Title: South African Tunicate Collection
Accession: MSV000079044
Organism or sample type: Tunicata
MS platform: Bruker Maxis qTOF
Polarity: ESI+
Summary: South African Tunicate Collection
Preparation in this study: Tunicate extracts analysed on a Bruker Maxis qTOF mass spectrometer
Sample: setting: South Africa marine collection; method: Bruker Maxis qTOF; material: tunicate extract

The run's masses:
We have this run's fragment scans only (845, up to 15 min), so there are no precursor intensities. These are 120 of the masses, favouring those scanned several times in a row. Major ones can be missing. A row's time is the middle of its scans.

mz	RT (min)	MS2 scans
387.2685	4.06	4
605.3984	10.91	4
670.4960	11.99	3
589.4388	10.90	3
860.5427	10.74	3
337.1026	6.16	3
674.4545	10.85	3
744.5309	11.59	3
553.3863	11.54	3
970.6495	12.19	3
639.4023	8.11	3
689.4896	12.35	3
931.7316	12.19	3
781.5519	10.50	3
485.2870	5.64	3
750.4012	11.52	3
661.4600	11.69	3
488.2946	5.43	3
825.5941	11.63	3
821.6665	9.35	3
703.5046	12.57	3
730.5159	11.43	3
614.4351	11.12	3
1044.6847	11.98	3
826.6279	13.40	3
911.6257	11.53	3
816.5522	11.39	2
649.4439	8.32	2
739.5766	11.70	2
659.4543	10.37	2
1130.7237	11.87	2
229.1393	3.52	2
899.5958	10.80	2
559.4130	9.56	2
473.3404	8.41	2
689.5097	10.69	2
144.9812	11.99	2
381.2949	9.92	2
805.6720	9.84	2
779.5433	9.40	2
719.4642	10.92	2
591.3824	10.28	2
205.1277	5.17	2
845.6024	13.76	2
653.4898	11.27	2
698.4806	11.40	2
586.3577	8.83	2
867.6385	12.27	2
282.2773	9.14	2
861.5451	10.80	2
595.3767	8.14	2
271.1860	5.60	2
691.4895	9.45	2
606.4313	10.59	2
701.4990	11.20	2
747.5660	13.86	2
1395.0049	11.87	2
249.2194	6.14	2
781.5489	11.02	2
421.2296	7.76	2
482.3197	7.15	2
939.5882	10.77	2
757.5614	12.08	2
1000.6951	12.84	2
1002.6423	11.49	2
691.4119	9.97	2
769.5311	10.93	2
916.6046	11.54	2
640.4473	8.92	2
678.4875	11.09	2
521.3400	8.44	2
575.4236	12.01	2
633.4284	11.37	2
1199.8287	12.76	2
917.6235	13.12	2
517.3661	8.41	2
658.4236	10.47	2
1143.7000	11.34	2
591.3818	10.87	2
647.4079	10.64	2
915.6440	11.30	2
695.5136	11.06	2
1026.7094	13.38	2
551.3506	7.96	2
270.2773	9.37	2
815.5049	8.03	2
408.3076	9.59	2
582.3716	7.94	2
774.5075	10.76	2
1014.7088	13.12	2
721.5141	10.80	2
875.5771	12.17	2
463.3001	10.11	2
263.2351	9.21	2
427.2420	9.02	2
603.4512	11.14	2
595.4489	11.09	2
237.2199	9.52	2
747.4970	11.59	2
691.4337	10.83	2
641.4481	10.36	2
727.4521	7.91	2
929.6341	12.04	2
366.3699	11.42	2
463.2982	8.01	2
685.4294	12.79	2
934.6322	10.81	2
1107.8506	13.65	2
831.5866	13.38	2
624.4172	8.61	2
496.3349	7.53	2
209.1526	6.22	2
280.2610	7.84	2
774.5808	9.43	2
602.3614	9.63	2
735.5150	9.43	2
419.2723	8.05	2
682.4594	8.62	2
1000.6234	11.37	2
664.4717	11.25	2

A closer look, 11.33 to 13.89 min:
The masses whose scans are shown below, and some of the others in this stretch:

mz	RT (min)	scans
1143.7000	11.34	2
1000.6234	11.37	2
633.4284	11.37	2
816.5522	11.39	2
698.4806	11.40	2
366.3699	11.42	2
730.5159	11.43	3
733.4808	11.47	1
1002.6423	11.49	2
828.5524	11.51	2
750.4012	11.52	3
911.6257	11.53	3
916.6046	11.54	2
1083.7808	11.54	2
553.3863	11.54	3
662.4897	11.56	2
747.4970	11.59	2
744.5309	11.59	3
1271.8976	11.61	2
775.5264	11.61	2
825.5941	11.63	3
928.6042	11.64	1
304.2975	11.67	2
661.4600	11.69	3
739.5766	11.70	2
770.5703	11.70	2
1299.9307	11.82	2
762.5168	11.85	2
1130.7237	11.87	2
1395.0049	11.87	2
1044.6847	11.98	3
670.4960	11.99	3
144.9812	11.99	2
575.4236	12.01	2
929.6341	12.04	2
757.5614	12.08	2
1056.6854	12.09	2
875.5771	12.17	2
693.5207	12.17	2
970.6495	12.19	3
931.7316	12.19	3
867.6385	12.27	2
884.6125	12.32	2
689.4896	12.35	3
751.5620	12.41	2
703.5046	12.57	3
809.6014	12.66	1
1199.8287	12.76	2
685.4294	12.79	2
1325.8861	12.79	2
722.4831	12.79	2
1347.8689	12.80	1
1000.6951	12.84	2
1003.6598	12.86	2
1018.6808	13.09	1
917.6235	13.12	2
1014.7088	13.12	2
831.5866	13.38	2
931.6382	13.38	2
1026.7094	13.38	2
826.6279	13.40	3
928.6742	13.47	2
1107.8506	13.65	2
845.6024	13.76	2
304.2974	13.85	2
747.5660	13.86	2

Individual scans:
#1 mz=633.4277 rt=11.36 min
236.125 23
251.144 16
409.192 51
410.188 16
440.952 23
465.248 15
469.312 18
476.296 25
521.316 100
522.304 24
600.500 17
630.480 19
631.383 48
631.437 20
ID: Ion formula probably C35H62NaO8+. A better scan would help confirm this.

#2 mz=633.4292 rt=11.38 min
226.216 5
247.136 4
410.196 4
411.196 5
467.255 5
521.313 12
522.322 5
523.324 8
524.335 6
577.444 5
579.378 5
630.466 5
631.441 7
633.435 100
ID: Ion formula probably C35H62NaO8+. A better scan would help confirm this.

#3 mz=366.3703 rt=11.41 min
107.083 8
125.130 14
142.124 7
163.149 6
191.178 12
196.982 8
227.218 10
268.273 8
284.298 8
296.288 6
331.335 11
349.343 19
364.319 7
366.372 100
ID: Ion formula probably C24H48NO+. A better scan would help confirm this.

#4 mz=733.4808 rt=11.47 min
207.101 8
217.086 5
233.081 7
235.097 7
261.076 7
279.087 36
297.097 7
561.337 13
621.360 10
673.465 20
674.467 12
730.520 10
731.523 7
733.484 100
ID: Losses from the precursor: C2H4O2 to 673.465. Formula candidates: C42H70O8P+ 0.14.

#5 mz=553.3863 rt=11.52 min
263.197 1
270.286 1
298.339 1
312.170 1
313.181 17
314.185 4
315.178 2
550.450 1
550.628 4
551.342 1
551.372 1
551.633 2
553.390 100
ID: Ion formula probably C30H58NaO5S+. Estimated probability 0.71.
Ranked candidates for C30H58O5S [M+Na]+: Didodecyl 3,3'-sulphinylbispropionate, CCCCCCCCCCCCOC(=O)CC[S+]([O-])CCC(=O)OCCCCCCCCCCCC (37%); other (63%)
Peak assignments: 263.197: C15H28NaO2+; 313.181: C15H30NaO3S+; 553.390: C30H58NaO5S+ precursor

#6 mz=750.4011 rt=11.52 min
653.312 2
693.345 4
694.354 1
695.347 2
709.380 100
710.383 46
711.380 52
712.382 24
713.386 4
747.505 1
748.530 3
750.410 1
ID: Formula candidates: C46H56NO8+ 0.18.

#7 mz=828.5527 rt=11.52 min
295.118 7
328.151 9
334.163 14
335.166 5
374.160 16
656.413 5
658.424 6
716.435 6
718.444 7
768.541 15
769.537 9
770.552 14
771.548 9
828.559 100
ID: Ion formula probably C46H80NNaO8P+. This ion alone may not settle the call. Estimated probability 0.69.

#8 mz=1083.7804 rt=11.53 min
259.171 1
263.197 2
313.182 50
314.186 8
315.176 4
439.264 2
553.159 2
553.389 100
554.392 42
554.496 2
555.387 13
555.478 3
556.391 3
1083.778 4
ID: Ion formula probably C60H116NaO10S2+. This ion alone may not settle the call. Some main peaks are unassigned, so the spectrum may be mixed.

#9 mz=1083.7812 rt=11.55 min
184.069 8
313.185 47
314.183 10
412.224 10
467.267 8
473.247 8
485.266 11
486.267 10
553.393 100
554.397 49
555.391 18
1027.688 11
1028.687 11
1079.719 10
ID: Ion formula probably C60H116NaO10S2+. This ion alone may not settle the call. Some main peaks are unassigned, so the spectrum may be mixed.

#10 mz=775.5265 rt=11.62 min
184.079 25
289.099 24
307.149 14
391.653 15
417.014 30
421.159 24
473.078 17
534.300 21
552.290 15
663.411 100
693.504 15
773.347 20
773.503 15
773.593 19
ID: Ion formula probably C43H77NaO8P+. This ion alone may not settle the call.

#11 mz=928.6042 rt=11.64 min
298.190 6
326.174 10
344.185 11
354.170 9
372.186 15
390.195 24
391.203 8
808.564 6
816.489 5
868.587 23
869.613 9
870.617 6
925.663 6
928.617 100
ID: Losses from the precursor: C2H4O2 to 868.587.

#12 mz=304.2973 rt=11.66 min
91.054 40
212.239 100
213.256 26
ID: [M]+ of C21H38N; a weak lead is Benzododecinium, CCCCCCCCCCCC[N+](C)(C)Cc1ccccc1 or something close to it. Estimated probability 0.60.
Peak assignments: 91.054: C7H7+; 212.239: C14H30N+

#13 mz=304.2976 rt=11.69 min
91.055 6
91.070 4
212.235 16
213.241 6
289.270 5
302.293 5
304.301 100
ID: Composition C21H38N+; not identified further. A better scan would help confirm this.

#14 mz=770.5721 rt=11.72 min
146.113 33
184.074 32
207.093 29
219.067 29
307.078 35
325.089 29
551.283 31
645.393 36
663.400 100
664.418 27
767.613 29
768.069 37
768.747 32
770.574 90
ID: Ion formula probably C43H81NO8P+. A better scan would help confirm this.

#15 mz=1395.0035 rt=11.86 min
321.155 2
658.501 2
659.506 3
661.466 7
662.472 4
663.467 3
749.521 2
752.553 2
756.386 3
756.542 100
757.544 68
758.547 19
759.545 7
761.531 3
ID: Ion formula probably C75H146NO17P2+. Some main peaks are unassigned, so the spectrum may be mixed.

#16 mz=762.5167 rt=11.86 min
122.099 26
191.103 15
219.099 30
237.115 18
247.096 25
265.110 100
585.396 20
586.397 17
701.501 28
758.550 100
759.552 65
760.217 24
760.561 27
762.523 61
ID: No annotation.

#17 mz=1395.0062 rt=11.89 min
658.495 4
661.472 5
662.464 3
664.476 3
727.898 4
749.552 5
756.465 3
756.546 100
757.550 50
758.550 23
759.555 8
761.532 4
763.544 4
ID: Ion formula probably C75H146NO17P2+. Some main peaks are unassigned, so the spectrum may be mixed.

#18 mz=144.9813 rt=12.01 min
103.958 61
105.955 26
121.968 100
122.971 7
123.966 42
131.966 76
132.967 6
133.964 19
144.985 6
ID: Likely inorganic or metal-containing ion. Estimated probability 0.80.

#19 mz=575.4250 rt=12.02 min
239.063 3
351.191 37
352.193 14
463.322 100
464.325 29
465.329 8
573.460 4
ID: Ion formula probably C33H60NaO6+. A better scan would help confirm this.

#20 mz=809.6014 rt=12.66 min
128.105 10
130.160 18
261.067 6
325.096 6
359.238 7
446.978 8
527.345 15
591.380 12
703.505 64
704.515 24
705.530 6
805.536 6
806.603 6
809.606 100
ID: Ion formula probably C42H86N2O10P+.

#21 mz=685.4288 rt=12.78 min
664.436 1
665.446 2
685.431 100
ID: Ion formula probably C42H63NaO4P+. This ion alone may not settle the call.

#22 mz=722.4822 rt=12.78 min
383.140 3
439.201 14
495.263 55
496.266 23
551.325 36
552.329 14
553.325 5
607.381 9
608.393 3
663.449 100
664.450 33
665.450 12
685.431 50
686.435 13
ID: Formula candidates: C40H68NO10+ 0.14.

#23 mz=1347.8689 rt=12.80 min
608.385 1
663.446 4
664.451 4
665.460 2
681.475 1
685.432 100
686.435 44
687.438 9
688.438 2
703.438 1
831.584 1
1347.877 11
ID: Ion formula probably C84H126NaO8P2+. This ion alone may not settle the call. Some main peaks are unassigned, so the spectrum may be mixed.

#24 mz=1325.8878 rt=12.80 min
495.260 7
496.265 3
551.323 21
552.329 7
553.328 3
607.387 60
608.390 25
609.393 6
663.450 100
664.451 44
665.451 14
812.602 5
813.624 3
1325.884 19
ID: Ion formula probably C84H127O8P2+. This ion alone may not settle the call. Some main peaks are unassigned, so the spectrum may be mixed.

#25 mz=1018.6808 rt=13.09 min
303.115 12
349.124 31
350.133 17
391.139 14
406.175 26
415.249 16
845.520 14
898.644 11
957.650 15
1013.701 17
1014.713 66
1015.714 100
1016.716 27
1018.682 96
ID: Ion formula probably C53H92N7O12+.

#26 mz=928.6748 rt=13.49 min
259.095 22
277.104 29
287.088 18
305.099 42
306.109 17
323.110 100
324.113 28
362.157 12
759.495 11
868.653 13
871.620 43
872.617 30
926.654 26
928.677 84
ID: Losses from the precursor: C4H8 to 872.617, C2H4O2 to 868.653.

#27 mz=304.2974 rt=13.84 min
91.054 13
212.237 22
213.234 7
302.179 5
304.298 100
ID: Ion formula probably C21H38N+. A better scan would help confirm this. Estimated probability 0.69.
Peak assignments: 91.054: C7H7+; 212.237: C14H30N+; 304.298: C21H38N+ precursor

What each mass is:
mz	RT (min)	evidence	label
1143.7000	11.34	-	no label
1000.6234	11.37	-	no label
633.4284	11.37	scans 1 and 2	tentatively C35H62NaO8+
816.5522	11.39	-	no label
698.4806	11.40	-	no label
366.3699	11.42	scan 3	tentatively C24H48NO+
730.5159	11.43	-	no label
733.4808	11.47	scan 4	no label
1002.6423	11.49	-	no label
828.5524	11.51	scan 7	tentatively C46H80NNaO8P+
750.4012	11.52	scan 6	no label
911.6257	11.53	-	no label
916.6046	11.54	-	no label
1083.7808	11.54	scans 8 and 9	tentatively C60H116NaO10S2+ (the spectrum may be mixed)
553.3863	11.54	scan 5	tentatively C30H58NaO5S+
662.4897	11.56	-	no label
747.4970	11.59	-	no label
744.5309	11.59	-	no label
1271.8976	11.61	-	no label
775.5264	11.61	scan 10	tentatively C43H77NaO8P+
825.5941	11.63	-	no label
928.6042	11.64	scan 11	no label
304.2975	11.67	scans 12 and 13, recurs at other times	tentatively Benzododecinium or an isomer, C21H38N [M]+, usually a lab contaminant (perhaps background, or a peak's tail)
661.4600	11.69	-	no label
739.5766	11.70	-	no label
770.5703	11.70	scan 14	tentatively C43H81NO8P+
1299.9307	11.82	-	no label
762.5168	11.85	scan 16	no label
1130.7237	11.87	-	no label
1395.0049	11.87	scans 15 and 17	tentatively C75H146NO17P2+ (the spectrum may be mixed)
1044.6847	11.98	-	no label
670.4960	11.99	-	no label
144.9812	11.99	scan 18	probably an inorganic or metal-containing ion
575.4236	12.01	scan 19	tentatively C33H60NaO6+
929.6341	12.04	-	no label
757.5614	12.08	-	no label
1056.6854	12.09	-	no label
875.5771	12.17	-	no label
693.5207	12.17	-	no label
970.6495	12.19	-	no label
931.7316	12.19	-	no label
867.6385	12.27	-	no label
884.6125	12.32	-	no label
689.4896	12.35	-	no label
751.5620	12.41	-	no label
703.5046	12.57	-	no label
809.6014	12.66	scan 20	tentatively C42H86N2O10P+
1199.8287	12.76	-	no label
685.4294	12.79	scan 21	tentatively C42H63NaO4P+
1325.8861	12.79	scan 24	tentatively C84H127O8P2+ (the spectrum may be mixed)
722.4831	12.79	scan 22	no label
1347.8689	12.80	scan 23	tentatively C84H126NaO8P2+ (the spectrum may be mixed)
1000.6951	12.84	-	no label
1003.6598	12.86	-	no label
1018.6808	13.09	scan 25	tentatively C53H92N7O12+
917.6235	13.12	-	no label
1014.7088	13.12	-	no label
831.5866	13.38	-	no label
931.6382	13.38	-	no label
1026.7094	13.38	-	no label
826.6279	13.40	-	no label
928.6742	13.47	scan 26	no label
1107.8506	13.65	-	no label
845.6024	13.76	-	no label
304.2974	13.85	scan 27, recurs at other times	tentatively C21H38N+ (perhaps background, or a peak's tail)
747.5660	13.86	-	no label